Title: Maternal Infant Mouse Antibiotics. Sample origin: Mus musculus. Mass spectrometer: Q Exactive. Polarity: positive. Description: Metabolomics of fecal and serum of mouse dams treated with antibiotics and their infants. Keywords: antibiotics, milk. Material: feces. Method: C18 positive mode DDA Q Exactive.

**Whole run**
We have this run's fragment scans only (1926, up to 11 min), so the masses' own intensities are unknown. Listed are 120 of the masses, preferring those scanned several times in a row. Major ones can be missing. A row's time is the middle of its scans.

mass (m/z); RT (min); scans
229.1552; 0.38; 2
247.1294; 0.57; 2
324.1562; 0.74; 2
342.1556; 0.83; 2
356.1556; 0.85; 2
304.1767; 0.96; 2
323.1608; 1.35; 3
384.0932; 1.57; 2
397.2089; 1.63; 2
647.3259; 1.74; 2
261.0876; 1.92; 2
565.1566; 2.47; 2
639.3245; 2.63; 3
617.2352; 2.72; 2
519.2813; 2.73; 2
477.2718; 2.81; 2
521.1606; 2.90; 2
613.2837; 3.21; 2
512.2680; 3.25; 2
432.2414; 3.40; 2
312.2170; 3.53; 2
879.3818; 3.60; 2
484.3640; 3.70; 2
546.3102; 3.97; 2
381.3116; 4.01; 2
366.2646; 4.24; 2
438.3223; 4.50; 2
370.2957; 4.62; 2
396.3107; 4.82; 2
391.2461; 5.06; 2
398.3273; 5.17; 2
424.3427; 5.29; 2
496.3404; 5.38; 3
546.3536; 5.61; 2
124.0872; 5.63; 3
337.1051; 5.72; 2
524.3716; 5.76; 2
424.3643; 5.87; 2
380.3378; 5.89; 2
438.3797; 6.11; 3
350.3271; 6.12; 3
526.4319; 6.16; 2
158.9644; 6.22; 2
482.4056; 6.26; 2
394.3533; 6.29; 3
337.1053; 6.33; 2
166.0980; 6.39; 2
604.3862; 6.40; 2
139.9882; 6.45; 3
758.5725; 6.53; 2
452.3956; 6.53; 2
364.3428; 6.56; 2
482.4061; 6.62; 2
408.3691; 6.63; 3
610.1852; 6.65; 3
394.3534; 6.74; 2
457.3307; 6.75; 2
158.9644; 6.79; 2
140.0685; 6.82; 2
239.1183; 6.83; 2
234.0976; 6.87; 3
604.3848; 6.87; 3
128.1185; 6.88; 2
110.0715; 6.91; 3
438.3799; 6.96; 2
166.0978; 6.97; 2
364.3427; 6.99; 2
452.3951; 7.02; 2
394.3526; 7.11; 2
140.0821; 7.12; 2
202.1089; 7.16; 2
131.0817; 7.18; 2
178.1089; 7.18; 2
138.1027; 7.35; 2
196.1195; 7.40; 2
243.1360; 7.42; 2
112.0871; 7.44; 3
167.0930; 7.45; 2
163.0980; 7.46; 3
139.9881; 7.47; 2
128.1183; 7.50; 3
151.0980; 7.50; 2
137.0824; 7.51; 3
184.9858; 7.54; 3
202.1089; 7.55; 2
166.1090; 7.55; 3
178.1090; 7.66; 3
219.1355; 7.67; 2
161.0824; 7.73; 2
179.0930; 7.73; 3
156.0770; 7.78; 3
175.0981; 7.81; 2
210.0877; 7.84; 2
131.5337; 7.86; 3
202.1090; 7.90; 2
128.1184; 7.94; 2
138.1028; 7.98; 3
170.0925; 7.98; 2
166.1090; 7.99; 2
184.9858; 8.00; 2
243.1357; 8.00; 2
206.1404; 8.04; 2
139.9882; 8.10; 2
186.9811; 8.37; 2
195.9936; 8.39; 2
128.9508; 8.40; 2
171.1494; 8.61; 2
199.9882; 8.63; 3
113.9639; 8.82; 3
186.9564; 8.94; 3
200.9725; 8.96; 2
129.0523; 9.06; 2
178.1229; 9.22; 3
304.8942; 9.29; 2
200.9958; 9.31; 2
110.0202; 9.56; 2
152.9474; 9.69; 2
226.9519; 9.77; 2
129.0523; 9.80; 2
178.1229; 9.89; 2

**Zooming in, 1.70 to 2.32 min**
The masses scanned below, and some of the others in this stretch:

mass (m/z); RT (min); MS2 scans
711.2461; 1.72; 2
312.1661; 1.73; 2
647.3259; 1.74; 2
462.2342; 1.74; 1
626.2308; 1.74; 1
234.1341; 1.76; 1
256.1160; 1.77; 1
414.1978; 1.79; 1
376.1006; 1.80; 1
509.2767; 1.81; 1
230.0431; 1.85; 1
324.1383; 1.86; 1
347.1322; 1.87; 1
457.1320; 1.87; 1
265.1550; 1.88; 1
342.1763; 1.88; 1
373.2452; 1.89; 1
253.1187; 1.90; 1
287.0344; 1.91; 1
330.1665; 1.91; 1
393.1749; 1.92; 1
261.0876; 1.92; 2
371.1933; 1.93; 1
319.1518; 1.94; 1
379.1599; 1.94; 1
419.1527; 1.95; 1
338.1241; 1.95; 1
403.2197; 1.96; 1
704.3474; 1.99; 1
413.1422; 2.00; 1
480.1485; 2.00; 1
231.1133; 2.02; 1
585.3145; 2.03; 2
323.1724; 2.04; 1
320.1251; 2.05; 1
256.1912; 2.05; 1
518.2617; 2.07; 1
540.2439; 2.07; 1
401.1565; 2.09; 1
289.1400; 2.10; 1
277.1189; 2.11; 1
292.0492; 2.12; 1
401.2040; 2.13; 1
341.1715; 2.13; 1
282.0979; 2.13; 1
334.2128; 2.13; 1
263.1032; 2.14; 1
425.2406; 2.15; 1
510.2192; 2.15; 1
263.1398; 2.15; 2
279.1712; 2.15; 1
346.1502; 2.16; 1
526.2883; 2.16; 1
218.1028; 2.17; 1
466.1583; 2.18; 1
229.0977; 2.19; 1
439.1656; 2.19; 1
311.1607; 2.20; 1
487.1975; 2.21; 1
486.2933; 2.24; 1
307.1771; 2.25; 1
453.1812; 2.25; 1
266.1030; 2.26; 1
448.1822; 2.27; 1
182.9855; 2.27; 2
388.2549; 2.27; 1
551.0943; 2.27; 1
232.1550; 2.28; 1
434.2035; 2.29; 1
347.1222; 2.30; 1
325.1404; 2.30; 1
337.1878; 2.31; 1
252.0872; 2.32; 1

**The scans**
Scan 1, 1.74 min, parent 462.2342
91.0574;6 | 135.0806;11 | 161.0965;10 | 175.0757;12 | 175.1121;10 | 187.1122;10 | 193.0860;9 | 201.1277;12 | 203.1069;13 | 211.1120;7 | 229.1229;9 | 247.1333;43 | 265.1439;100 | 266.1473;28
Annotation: Likely formula C21H32O10 ([M+NH4]+, ion C21H36NO10+). Estimated probability 0.97. Class: Prenol lipids.
Assigned peaks:
  m/z 135.0806 C9H11O+
  m/z 161.0965 C11H13O+
  m/z 175.0757 C11H11O2+
  m/z 175.1121 C12H15O+
  m/z 187.1122 C13H15O+
  m/z 193.0860 C11H13O3+
  m/z 201.1277 C14H17O+
  m/z 203.1069 C13H15O2+
  m/z 211.1120 C15H15O+
  m/z 229.1229 C15H17O2+
  m/z 247.1333 C15H19O3+
  m/z 265.1439 C15H21O4+
Structure candidates for C21H32O10 [M+NH4]+, most likely first:
  dihydrophaseic acid 4-O-glucoside, CC(C=CC1(O)C2(C)COC1(C)CC(OC1OC(CO)C(O)C(O)C1O)C2)=CC(=O)O, p=0.27
  CC1C2(OC3OC(CO)C(O)C(O)C3O)CC34CC(=O)OC3(CC(O)C4C)C1(C)CO2, p=0.05
  none of these, p=0.68

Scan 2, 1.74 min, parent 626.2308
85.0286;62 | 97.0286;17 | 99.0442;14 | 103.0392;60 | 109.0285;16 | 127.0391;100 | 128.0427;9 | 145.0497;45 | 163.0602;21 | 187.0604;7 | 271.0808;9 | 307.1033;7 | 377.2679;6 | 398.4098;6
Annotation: Likely formula C25H36O17 ([M+NH4]+, ion C25H40NO17+). Estimated probability 0.98. Class: Saccharolipids.
Assigned peaks:
  m/z 85.0286 C4H5O2+
  m/z 97.0286 C5H5O2+
  m/z 99.0442 C5H7O2+
  m/z 103.0392 C4H7O3+
  m/z 109.0285 C6H5O2+
  m/z 127.0391 C6H7O3+
  m/z 145.0497 C6H9O4+
  m/z 163.0602 C6H11O5+
  m/z 187.0604 C8H11O5+
  m/z 271.0808 C12H15O7+
  m/z 307.1033 C12H19O9+

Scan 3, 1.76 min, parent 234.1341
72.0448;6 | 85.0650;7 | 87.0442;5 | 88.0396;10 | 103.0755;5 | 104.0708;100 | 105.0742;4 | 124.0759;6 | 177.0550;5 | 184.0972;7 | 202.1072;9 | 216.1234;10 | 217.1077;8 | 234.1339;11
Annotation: [M+H]+ of C10H19NO5; best candidate, uncertain: Methyl pantothenate, COC(=O)CCNC(=O)C(O)C(C)(C)CO. Estimated probability 0.63. Class: Carboxylic acids and derivatives.
Assigned peaks:
  m/z 72.0448 C3H6NO+
  m/z 85.0650 C5H9O+
  m/z 87.0442 C4H7O2+
  m/z 88.0396 C3H6NO2+
  m/z 103.0755 C5H11O2+
  m/z 104.0708 C4H10NO2+
  m/z 124.0759 C7H10NO+
  m/z 184.0972 C9H14NO3+
  m/z 202.1072 C9H16NO4+ (CH4O lost)
  m/z 216.1234 C10H18NO4+ (H2O lost)
  m/z 217.1077 C10H17O5+ (NH3 lost)
  m/z 234.1339 C10H20NO5+ (precursor)
Structure candidates for C10H19NO5 [M+H]+, most likely first:
  Methyl pantothenate, COC(=O)CCNC(=O)C(O)C(C)(C)CO, p=0.63
  none of these, p=0.37

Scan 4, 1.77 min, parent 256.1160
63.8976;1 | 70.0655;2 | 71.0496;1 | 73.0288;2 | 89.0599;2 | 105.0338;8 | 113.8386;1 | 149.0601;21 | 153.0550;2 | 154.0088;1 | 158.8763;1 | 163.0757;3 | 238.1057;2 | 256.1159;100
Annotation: Comes out with scan 3, and together they fit one molecule, C10H19NO5, as [M+H]+ there and [M+Na]+ here. The ion is then C10H19NNaO5+.
Assigned peaks:
  m/z 70.0655 C4H8N+
  m/z 71.0496 C4H7O+
  m/z 73.0288 C3H5O2+
  m/z 89.0599 C4H9O2+
  m/z 105.0338 C7H5O+
  m/z 149.0601 C9H9O2+
  m/z 153.0550 C8H9O3+
  m/z 163.0757 C10H11O2+
  m/z 238.1057 C10H17NNaO4+ (H2O lost)
  m/z 256.1159 C10H19NNaO5+ (precursor)

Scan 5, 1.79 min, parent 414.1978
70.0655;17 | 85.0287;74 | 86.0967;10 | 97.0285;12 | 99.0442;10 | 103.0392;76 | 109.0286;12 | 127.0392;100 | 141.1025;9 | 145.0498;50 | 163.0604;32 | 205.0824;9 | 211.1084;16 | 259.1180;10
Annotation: Likely formula C16H28O11 ([M+NH4]+, ion C16H32NO11+). Estimated probability 0.98.
Assigned peaks:
  m/z 85.0287 C4H5O2+
  m/z 97.0285 C5H5O2+
  m/z 99.0442 C5H7O2+
  m/z 103.0392 C4H7O3+
  m/z 109.0286 C6H5O2+
  m/z 127.0392 C6H7O3+
  m/z 145.0498 C6H9O4+
  m/z 163.0604 C6H11O5+

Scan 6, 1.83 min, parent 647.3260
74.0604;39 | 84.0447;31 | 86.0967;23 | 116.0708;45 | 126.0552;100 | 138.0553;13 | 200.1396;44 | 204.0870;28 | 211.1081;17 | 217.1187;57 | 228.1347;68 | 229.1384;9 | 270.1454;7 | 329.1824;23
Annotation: Likely formula C27H46N6O12 ([M+H]+, ion C27H47N6O12+). Estimated probability 1.00. Class: Carboxylic acids and derivatives.
Assigned peaks:
  m/z 74.0604 C3H8NO+
  m/z 84.0447 C4H6NO+
  m/z 86.0967 C5H12N+
  m/z 116.0708 C5H10NO2+
  m/z 126.0552 C6H8NO2+
  m/z 138.0553 C7H8NO2+
  m/z 200.1396 C9H18N3O2+
  m/z 204.0870 C8H14NO5+
  m/z 211.1081 C10H15N2O3+
  m/z 217.1187 C9H17N2O4+
  m/z 228.1347 C10H18N3O3+
  m/z 270.1454 C12H20N3O4+
  m/z 329.1824 C14H25N4O5+
Structure candidates for C27H46N6O12 [M+H]+, most likely first:
  CC(=O)NC1C(NC(=O)CC(N)C(=O)NC(CC(C)C)C(=O)NC(C(=O)N2CCCC2C(=O)O)C(C)O)OC(CO)C(O)C1O (in silico), p=0.09
  CC(=O)NC1C(OC(C)C(NC(=O)C(CC(C)C)NC(=O)C(N)CC(N)=O)C(=O)N2CCCC2C(=O)O)OC(CO)C(O)C1O (in silico), p=0.03
  none of these, p=0.88

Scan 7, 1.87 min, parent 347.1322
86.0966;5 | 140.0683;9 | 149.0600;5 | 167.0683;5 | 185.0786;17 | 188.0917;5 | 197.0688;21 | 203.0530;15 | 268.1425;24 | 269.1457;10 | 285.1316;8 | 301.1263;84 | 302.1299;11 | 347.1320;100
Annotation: Likely formula C13H24O9 ([M+Na]+, ion C13H24NaO9+). Estimated probability 0.92. Class: Fatty Acyls. This ion alone may not settle the call.
Assigned peaks:
  m/z 149.0600 C9H9O2+
  m/z 167.0683 C7H12NaO3+
  m/z 185.0786 C7H14NaO4+
  m/z 203.0530 C6H12NaO6+
  m/z 285.1316 C12H22NaO6+ (CH2O3 lost)
  m/z 301.1263 C12H22NaO7+ (CH2O2 lost)
  m/z 347.1320 C13H24NaO9+ (precursor)

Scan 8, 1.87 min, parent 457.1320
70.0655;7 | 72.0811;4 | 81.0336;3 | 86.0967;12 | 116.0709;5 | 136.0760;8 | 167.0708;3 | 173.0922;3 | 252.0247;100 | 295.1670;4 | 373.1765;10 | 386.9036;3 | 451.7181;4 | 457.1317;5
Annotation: Low-mass fragments fit 136.0760 C8H10NO+, 86.0967 C5H12N+, 70.0655 C4H8N+.

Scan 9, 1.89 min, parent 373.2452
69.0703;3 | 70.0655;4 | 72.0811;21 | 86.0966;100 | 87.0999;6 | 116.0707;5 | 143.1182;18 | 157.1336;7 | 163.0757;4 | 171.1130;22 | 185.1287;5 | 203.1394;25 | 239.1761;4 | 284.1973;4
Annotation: Likely formula C17H32N4O5 ([M+H]+, ion C17H33N4O5+). Estimated probability 0.92.
Assigned peaks:
  m/z 72.0811 C4H10N+
  m/z 86.0966 C5H12N+
  m/z 116.0707 C5H10NO2+
  m/z 143.1182 C7H15N2O+
  m/z 157.1336 C8H17N2O+
  m/z 163.0757 C10H11O2+
  m/z 171.1130 C8H15N2O2+
  m/z 185.1287 C9H17N2O2+
  m/z 203.1394 C9H19N2O3+
  m/z 239.1761 C13H23N2O2+

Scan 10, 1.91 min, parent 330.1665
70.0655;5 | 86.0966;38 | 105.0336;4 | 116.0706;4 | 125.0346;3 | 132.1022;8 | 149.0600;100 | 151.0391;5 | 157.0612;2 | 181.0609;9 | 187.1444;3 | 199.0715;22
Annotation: Ion formula probably C14H24N3O6+. Estimated probability 0.88.
Assigned peaks:
  m/z 70.0655 C4H8N+
  m/z 86.0966 C5H12N+
  m/z 105.0336 C7H5O+
  m/z 132.1022 C6H14NO2+
  m/z 149.0600 C9H9O2+
  m/z 151.0391 C8H7O3+
  m/z 181.0609 C8H9N2O3+
  m/z 199.0715 C8H11N2O4+

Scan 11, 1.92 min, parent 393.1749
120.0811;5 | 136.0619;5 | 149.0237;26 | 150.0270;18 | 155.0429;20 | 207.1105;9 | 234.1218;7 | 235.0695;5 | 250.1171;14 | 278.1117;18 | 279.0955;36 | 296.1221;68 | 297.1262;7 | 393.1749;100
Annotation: Likely formula C16H26N4O6 ([M+Na]+, ion C16H26N4NaO6+). Estimated probability 0.96.
Assigned peaks:
  m/z 120.0811 C8H10N+
  m/z 149.0237 C8H5O3+
  m/z 150.0270 C4H5N3NaO2+
  m/z 155.0429 C4H8N2NaO3+
  m/z 207.1105 C9H16N2NaO2+
  m/z 234.1218 C10H17N3NaO2+
  m/z 235.0695 C9H12N2NaO4+
  m/z 250.1171 C10H17N3NaO3+
  m/z 278.1117 C11H17N3NaO4+
  m/z 279.0955 C11H16N2NaO5+
  m/z 296.1221 C11H19N3NaO5+ (C5H7NO lost)
  m/z 393.1749 C16H26N4NaO6+ (precursor)

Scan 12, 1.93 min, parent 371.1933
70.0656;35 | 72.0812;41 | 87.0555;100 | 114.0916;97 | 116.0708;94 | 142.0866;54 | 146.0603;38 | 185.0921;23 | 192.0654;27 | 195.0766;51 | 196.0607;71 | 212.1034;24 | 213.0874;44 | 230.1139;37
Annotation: Comes out with scan 11, and the two masses fit one molecule, C16H26N4O6, as [M+Na]+ there and [M+H]+ here. That would make the ion C16H27N4O6+.
Assigned peaks:
  m/z 70.0656 C4H8N+
  m/z 72.0812 C4H10N+
  m/z 87.0555 C3H7N2O+
  m/z 114.0916 C6H12NO+
  m/z 116.0708 C5H10NO2+
  m/z 142.0866 C7H12NO2+
  m/z 146.0603 C9H8NO+
  m/z 185.0921 C8H13N2O3+
  m/z 192.0654 C10H10NO3+
  m/z 195.0766 C9H11N2O3+
  m/z 196.0607 C9H10NO4+
  m/z 212.1034 C9H14N3O3+
  m/z 213.0874 C9H13N2O4+
  m/z 230.1139 C9H16N3O4+

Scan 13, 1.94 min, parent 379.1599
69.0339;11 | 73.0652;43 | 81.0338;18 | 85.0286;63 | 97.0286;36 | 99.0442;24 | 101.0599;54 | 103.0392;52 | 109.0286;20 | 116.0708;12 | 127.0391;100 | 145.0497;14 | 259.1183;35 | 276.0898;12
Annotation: Composition C16H27O10+; not identified further. Estimated probability 0.97.
Assigned peaks:
  m/z 69.0339 C4H5O+
  m/z 73.0652 C4H9O+
  m/z 81.0338 C5H5O+
  m/z 85.0286 C4H5O2+
  m/z 97.0286 C5H5O2+
  m/z 99.0442 C5H7O2+
  m/z 101.0599 C5H9O2+
  m/z 103.0392 C4H7O3+
  m/z 109.0286 C6H5O2+
  m/z 127.0391 C6H7O3+
  m/z 145.0497 C6H9O4+
  m/z 259.1183 C12H19O6+

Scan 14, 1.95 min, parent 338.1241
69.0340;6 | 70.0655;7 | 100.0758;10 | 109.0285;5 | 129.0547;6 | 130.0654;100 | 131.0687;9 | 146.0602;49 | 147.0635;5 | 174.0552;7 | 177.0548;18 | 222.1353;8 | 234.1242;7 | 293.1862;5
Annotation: Likely formula C16H19NO7 ([M+H]+, ion C16H20NO7+). Estimated probability 0.97.
Assigned peaks:
  m/z 69.0340 C4H5O+
  m/z 70.0655 C4H8N+
  m/z 100.0758 C5H10NO+
  m/z 109.0285 C6H5O2+
  m/z 129.0547 C6H9O3+
  m/z 130.0654 C9H8N+
  m/z 146.0602 C9H8NO+
  m/z 174.0552 C10H8NO2+
  m/z 177.0548 C10H9O3+

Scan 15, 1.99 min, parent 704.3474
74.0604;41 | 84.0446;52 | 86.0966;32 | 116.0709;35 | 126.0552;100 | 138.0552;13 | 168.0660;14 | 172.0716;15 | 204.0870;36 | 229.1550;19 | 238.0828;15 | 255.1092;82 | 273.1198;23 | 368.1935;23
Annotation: Likely formula C29H49N7O13 ([M+H]+, ion C29H50N7O13+). Estimated probability 0.91. Class: Polypeptides.
Assigned peaks:
  m/z 74.0604 C3H8NO+
  m/z 84.0446 C4H6NO+
  m/z 86.0966 C5H12N+
  m/z 116.0709 C5H10NO2+
  m/z 126.0552 C6H8NO2+
  m/z 138.0552 C7H8NO2+
  m/z 168.0660 C8H10NO3+
  m/z 172.0716 C6H10N3O3+
  m/z 204.0870 C8H14NO5+
  m/z 229.1550 C11H21N2O3+
  m/z 238.0828 C10H12N3O4+
  m/z 255.1092 C10H15N4O4+
  m/z 273.1198 C10H17N4O5+
  m/z 368.1935 C16H26N5O5+

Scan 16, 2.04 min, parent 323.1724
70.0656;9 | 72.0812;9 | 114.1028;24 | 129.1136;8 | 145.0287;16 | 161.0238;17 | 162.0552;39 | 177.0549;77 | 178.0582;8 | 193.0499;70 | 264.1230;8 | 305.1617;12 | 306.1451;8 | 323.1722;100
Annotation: Likely formula C15H22N4O4 ([M+H]+, ion C15H23N4O4+). Estimated probability 0.88. Class: Cinnamic acids and derivatives.
Assigned peaks:
  m/z 70.0656 C4H8N+
  m/z 72.0812 C4H10N+
  m/z 114.1028 C5H12N3+
  m/z 129.1136 C5H13N4+
  m/z 145.0287 C9H5O2+
  m/z 161.0238 C9H5O3+
  m/z 162.0552 C9H8NO2+
  m/z 177.0549 C10H9O3+
  m/z 193.0499 C10H9O4+
  m/z 264.1230 C14H18NO4+ (CH5N3 lost)
  m/z 305.1617 C15H21N4O3+ (H2O lost)
  m/z 306.1451 C15H20N3O4+ (NH3 lost)
  m/z 323.1722 C15H23N4O4+ (precursor)

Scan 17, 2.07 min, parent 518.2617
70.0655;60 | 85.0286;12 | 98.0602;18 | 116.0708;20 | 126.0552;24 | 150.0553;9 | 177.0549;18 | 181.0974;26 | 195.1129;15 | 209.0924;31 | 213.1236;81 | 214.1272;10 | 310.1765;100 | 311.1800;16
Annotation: Likely formula C25H35N5O7 ([M+H]+, ion C25H36N5O7+). Estimated probability 0.99.
Assigned peaks:
  m/z 70.0655 C4H8N+
  m/z 85.0286 C4H5O2+
  m/z 98.0602 C5H8NO+
  m/z 116.0708 C5H10NO2+
  m/z 126.0552 C6H8NO2+
  m/z 150.0553 C8H8NO2+
  m/z 177.0549 C10H9O3+
  m/z 181.0974 C9H13N2O2+
  m/z 195.1129 C10H15N2O2+
  m/z 209.0924 C10H13N2O3+
  m/z 213.1236 C10H17N2O3+
  m/z 310.1765 C15H24N3O4+

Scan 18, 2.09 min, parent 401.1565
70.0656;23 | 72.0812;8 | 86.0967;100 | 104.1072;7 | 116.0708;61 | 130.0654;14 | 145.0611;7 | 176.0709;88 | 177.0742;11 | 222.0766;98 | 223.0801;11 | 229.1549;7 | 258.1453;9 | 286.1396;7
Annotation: Low-mass fragments fit 145.0611 C5H9N2O3+, 130.0654 C9H8N+, 116.0708 C5H10NO2+, 104.1072 C5H14NO+, 86.0967 C5H12N+, 72.0812 C4H10N+, 70.0656 C4H8N+.

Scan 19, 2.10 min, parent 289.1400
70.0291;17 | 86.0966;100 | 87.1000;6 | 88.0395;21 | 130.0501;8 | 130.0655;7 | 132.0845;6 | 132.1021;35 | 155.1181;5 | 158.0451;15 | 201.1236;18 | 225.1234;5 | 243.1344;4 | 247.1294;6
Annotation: Likely formula C12H20N2O6 ([M+H]+, ion C12H21N2O6+). Estimated probability 0.99. Class: Carboxylic acids and derivatives.
Assigned peaks:
  m/z 70.0291 C3H4NO+
  m/z 86.0966 C5H12N+
  m/z 88.0395 C3H6NO2+
  m/z 130.0501 C5H8NO3+
  m/z 130.0655 C9H8N+
  m/z 132.1021 C6H14NO2+
  m/z 155.1181 C8H15N2O+
  m/z 158.0451 C6H8NO4+
  m/z 201.1236 C9H17N2O3+ (C3H4O3 lost)
  m/z 225.1234 C11H17N2O3+ (CH2O2 + H2O lost)
  m/z 243.1344 C11H19N2O4+ (CH2O2 lost)
  m/z 247.1294 C10H19N2O5+ (C2H2O lost)

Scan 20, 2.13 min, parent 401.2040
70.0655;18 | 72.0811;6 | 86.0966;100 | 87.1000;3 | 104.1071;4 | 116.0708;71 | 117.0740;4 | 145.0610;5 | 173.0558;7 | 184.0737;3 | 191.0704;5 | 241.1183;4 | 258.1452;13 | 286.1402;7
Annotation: Likely formula C17H28N4O7 ([M+H]+, ion C17H29N4O7+). Estimated probability 0.98.
Assigned peaks:
  m/z 70.0655 C4H8N+
  m/z 72.0811 C4H10N+
  m/z 86.0966 C5H12N+
  m/z 104.1071 C5H14NO+
  m/z 116.0708 C5H10NO2+
  m/z 145.0610 C5H9N2O3+
  m/z 173.0558 C6H9N2O4+
  m/z 191.0704 C11H11O3+
  m/z 241.1183 C11H17N2O4+
  m/z 258.1452 C11H20N3O4+
  m/z 286.1402 C12H20N3O5+

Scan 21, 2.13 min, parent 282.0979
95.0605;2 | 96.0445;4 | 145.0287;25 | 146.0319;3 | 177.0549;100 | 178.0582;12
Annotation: Composition C13H16NO6+; not identified further. Estimated probability 0.99.
Assigned peaks:
  m/z 145.0287 C9H5O2+
  m/z 177.0549 C10H9O3+

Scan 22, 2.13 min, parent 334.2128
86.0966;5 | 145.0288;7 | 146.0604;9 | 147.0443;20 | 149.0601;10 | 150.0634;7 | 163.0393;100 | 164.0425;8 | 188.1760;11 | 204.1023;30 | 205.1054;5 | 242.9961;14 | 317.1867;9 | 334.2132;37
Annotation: Likely formula C18H27N3O3 ([M+H]+, ion C18H28N3O3+). Estimated probability 0.77.
Assigned peaks:
  m/z 86.0966 C5H12N+
  m/z 145.0288 C9H5O2+
  m/z 146.0604 C9H8NO+
  m/z 147.0443 C9H7O2+
  m/z 149.0601 C9H9O2+
  m/z 163.0393 C9H7O3+
  m/z 188.1760 C9H22N3O+
  m/z 204.1023 C12H14NO2+
  m/z 317.1867 C18H25N2O3+ (NH3 lost)
  m/z 334.2132 C18H28N3O3+ (precursor)
Structure candidates for C18H27N3O3 [M+H]+, most likely first:
  CC(=O)NCCCCNCCCNC(=O)C=Cc1ccc(O)cc1 (in silico), p=0.05
  CC(=O)NCCCNCCCCNC(=O)C=Cc1ccc(O)cc1 (in silico), p=0.05
  none of these, p=0.90

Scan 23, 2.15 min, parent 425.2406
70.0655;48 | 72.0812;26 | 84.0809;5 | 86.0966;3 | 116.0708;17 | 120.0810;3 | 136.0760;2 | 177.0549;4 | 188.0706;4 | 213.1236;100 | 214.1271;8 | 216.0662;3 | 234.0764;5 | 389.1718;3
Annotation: Composition C20H33N4O6+; not identified further. Estimated probability 0.99. Class: Polypeptides.
Assigned peaks:
  m/z 70.0655 C4H8N+
  m/z 72.0812 C4H10N+
  m/z 84.0809 C5H10N+
  m/z 116.0708 C5H10NO2+
  m/z 177.0549 C10H9O3+
  m/z 188.0706 C11H10NO2+
  m/z 213.1236 C10H17N2O3+
  m/z 234.0764 C12H12NO4+

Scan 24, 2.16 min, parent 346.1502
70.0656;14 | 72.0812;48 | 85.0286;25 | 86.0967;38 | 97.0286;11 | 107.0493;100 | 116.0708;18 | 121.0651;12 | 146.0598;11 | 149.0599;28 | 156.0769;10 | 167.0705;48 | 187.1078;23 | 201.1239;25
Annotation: Composition C15H24NO8+; not identified further. Estimated probability 0.99.
Assigned peaks:
  m/z 85.0286 C4H5O2+
  m/z 97.0286 C5H5O2+
  m/z 107.0493 C7H7O+
  m/z 121.0651 C8H9O+
  m/z 149.0599 C9H9O2+
  m/z 167.0705 C9H11O3+

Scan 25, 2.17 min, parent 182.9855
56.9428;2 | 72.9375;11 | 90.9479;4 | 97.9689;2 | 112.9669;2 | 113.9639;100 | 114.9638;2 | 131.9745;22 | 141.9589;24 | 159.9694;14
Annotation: Likely inorganic or metal-containing ion. Estimated probability 0.80.

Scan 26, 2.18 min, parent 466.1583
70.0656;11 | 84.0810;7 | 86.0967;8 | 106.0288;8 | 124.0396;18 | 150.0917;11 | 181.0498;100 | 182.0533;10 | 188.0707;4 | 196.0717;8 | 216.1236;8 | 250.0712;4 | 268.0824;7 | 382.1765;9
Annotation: Low-mass fragments fit 150.0917 C9H12NO+, 124.0396 C6H6NO2+, 86.0967 C5H12N+, 84.0810 C5H10N+, 70.0656 C4H8N+.

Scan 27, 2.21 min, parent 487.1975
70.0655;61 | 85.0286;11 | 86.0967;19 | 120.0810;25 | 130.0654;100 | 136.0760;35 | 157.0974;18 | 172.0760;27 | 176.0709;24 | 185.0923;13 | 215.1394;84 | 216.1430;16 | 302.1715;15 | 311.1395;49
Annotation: Low-mass fragments fit 157.0974 C7H13N2O2+, 136.0760 C8H10NO+, 130.0654 C9H8N+, 120.0810 C8H10N+, 86.0967 C5H12N+, 85.0286 C4H5O2+, 70.0655 C4H8N+.

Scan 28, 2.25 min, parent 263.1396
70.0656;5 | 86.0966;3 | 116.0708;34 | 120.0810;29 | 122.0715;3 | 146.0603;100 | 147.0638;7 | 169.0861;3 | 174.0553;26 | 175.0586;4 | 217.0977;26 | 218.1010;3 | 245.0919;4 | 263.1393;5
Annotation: Likely formula C14H18N2O3 ([M+H]+, ion C14H19N2O3+). Estimated probability 0.78.
Assigned peaks:
  m/z 70.0656 C4H8N+
  m/z 116.0708 C5H10NO2+
  m/z 120.0810 C8H10N+
  m/z 146.0603 C9H8NO+
  m/z 174.0553 C10H8NO2+ (C4H11NO lost)
  m/z 217.0977 C12H13N2O2+ (C2H6O lost)
  m/z 263.1393 C14H19N2O3+ (precursor)

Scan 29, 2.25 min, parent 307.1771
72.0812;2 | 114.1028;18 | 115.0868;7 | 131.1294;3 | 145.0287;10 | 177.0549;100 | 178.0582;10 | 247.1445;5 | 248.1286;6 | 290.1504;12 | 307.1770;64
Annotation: Level 3: C15H22N4O3 | [M+H]+ | Feruloyl agmatine or isomer | COc1cc(C=CC(=O)NCCCCN=C(N)N)ccc1O. Compound class: Phenylpropanoids and polyketides > Cinnamic acids and derivatives.
Assigned peaks:
  m/z 72.0812 C4H10N+
  m/z 114.1028 C5H12N3+
  m/z 131.1294 C5H15N4+
  m/z 145.0287 C9H5O2+
  m/z 177.0549 C10H9O3+
  m/z 307.1770 C15H23N4O3+ (precursor)

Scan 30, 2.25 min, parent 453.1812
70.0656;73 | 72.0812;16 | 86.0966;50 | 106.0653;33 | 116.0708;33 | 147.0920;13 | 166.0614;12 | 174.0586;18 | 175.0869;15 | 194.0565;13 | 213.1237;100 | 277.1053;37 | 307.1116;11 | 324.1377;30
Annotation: Likely formula C20H28N4O6S ([M+H]+, ion C20H29N4O6S+). Estimated probability 0.86. Class: Carboxylic acids and derivatives.
Assigned peaks:
  m/z 70.0656 C4H8N+
  m/z 72.0812 C4H10N+
  m/z 86.0966 C5H12N+
  m/z 106.0653 C7H8N+
  m/z 116.0708 C5H10NO2+
  m/z 147.0920 C9H11N2+
  m/z 166.0614 C7H8N3O2+
  m/z 174.0586 C7H12NO2S+
  m/z 175.0869 C10H11N2O+
  m/z 194.0565 C8H8N3O3+
  m/z 213.1237 C10H17N2O3+
  m/z 307.1116 C15H19N2O3S+
  m/z 324.1377 C15H22N3O3S+
Structure candidates for C20H28N4O6S [M+H]+, most likely first:
  CC1(C)SC(CNC(=O)C(NC(=O)CCC(N)C(=O)O)c2ccccc2)NC1C(=O)O (in silico), p=0.17
  none of these, p=0.83

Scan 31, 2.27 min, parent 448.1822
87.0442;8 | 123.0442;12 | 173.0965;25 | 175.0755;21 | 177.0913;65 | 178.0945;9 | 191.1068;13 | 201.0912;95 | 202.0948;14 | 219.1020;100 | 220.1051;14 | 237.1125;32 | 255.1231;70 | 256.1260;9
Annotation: Likely formula C19H26O11 ([M+NH4]+, ion C19H30NO11+). Estimated probability 0.99.
Assigned peaks:
  m/z 87.0442 C4H7O2+
  m/z 123.0442 C7H7O2+
  m/z 173.0965 C12H13O+
  m/z 175.0755 C11H11O2+
  m/z 177.0913 C11H13O2+
  m/z 191.1068 C12H15O2+
  m/z 201.0912 C13H13O2+
  m/z 219.1020 C13H15O3+
  m/z 237.1125 C13H17O4+
  m/z 255.1231 C13H19O5+

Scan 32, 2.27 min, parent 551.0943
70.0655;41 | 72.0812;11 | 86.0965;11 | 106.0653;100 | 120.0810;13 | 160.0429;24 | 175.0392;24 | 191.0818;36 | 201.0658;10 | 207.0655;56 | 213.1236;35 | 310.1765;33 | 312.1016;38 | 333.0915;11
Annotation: Low-mass fragments fit 120.0810 C8H10N+, 106.0653 C7H8N+, 86.0965 C5H12N+, 72.0812 C4H10N+, 70.0655 C4H8N+.

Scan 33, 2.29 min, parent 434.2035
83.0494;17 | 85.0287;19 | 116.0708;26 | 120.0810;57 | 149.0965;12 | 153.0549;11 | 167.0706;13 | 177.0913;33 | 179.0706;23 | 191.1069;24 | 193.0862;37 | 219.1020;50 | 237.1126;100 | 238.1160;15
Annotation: Composition C19H32NO10+; not identified further. Estimated probability 0.98.
Assigned peaks:
  m/z 83.0494 C5H7O+
  m/z 85.0287 C4H5O2+
  m/z 149.0965 C10H13O+
  m/z 153.0549 C8H9O3+
  m/z 167.0706 C9H11O3+
  m/z 177.0913 C11H13O2+
  m/z 179.0706 C10H11O3+
  m/z 191.1069 C12H15O2+
  m/z 193.0862 C11H13O3+
  m/z 219.1020 C13H15O3+
  m/z 237.1126 C13H17O4+

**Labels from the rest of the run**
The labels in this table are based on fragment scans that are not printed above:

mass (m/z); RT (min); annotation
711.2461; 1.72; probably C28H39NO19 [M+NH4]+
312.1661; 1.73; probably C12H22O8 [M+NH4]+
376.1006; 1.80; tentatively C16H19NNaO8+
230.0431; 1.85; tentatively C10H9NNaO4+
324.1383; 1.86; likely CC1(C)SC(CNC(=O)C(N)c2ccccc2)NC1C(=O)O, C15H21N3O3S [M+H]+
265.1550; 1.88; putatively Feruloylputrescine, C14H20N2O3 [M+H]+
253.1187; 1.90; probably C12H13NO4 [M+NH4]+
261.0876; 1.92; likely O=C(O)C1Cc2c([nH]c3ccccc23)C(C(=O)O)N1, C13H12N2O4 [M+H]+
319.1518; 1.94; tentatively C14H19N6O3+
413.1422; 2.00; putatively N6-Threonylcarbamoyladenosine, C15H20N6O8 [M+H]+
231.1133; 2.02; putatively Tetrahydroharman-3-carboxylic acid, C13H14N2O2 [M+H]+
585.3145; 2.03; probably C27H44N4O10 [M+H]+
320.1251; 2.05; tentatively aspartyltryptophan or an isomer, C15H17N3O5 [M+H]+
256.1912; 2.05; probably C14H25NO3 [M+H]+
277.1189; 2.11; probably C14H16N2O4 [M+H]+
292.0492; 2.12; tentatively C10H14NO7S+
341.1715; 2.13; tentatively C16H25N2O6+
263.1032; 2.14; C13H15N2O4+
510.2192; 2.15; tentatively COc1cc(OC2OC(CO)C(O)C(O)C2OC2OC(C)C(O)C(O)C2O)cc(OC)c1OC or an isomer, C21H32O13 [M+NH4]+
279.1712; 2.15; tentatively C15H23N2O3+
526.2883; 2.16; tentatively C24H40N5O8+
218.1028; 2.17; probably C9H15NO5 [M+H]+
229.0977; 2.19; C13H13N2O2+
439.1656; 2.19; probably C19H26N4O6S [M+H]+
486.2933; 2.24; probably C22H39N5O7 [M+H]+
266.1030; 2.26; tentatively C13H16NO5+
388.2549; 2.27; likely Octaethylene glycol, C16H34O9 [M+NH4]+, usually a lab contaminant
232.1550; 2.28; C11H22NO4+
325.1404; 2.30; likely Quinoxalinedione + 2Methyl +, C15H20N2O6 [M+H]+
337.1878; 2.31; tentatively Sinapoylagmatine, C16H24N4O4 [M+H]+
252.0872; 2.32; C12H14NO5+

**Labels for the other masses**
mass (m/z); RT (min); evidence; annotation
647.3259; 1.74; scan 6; probably C27H46N6O12 [M+H]+
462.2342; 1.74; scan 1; probably C21H32O10 [M+NH4]+
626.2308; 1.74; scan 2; probably C25H36O17 [M+NH4]+
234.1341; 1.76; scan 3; tentatively Methyl pantothenate, C10H19NO5 [M+H]+
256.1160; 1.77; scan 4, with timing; probably [M+Na]+ of the molecule that gives 234.1341 (tentatively Methyl pantothenate)
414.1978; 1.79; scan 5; probably C16H28O11 [M+NH4]+
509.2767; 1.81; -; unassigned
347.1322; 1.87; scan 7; probably C13H24O9 [M+Na]+
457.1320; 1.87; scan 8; unassigned
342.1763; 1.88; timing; probably [M+NH4]+ of the molecule that gives 347.1322 (C13H24O9)
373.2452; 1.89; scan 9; probably C17H32N4O5 [M+H]+
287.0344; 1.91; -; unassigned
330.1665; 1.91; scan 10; tentatively C14H24N3O6+
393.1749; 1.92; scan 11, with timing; probably [M+Na]+ of the molecule that gives 371.1933 (C16H26N4O6)
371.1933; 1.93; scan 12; probably C16H26N4O6 [M+H]+
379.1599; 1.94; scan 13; C16H27O10+
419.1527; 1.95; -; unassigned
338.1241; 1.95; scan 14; probably C16H19NO7 [M+H]+
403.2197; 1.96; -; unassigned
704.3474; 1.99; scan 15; probably C29H49N7O13 [M+H]+
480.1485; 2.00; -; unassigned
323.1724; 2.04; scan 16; probably C15H22N4O4 [M+H]+
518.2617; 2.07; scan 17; probably C25H35N5O7 [M+H]+
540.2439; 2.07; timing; probably [M+Na]+ of the molecule that gives 518.2617 (C25H35N5O7)
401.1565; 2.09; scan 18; unassigned
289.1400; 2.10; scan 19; probably C12H20N2O6 [M+H]+
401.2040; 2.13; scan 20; probably C17H28N4O7 [M+H]+
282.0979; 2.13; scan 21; C13H16NO6+
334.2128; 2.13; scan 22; probably C18H27N3O3 [M+H]+
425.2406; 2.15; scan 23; C20H33N4O6+
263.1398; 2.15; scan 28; probably C14H18N2O3 [M+H]+
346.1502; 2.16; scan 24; C15H24NO8+
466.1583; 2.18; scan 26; unassigned
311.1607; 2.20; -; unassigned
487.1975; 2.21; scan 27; unassigned
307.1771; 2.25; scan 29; tentatively Feruloyl agmatine or an isomer, C15H22N4O3 [M+H]+
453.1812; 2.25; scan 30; probably C20H28N4O6S [M+H]+
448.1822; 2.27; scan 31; probably C19H26O11 [M+NH4]+
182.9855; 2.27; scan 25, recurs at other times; probably an inorganic or metal-containing ion (perhaps background, or a peak's tail)
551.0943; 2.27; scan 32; unassigned
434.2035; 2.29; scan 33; C19H32NO10+
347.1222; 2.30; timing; probably [M+Na]+ of the molecule that gives 325.1404 (likely Quinoxalinedione + 2Methyl +)

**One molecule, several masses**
- At 1.76 min, 2 masses probably come from one molecule, tentatively Methyl pantothenate (C10H19NO5): 234.1341 [M+H]+ and 256.1160 [M+Na]+.
- At 1.87 min, 2 masses probably come from one molecule, C13H24O9: 347.1322 [M+Na]+ and 342.1763 [M+NH4]+.
- At 1.93 min, 2 masses probably come from one molecule, C16H26N4O6: 371.1933 [M+H]+ and 393.1749 [M+Na]+.
- At 2.07 min, 2 masses probably come from one molecule, C25H35N5O7: 518.2617 [M+H]+ and 540.2439 [M+Na]+.
- At 2.30 min, 2 masses probably come from one molecule, likely Quinoxalinedione + 2Methyl + (C15H20N2O6): 325.1404 [M+H]+ and 347.1222 [M+Na]+.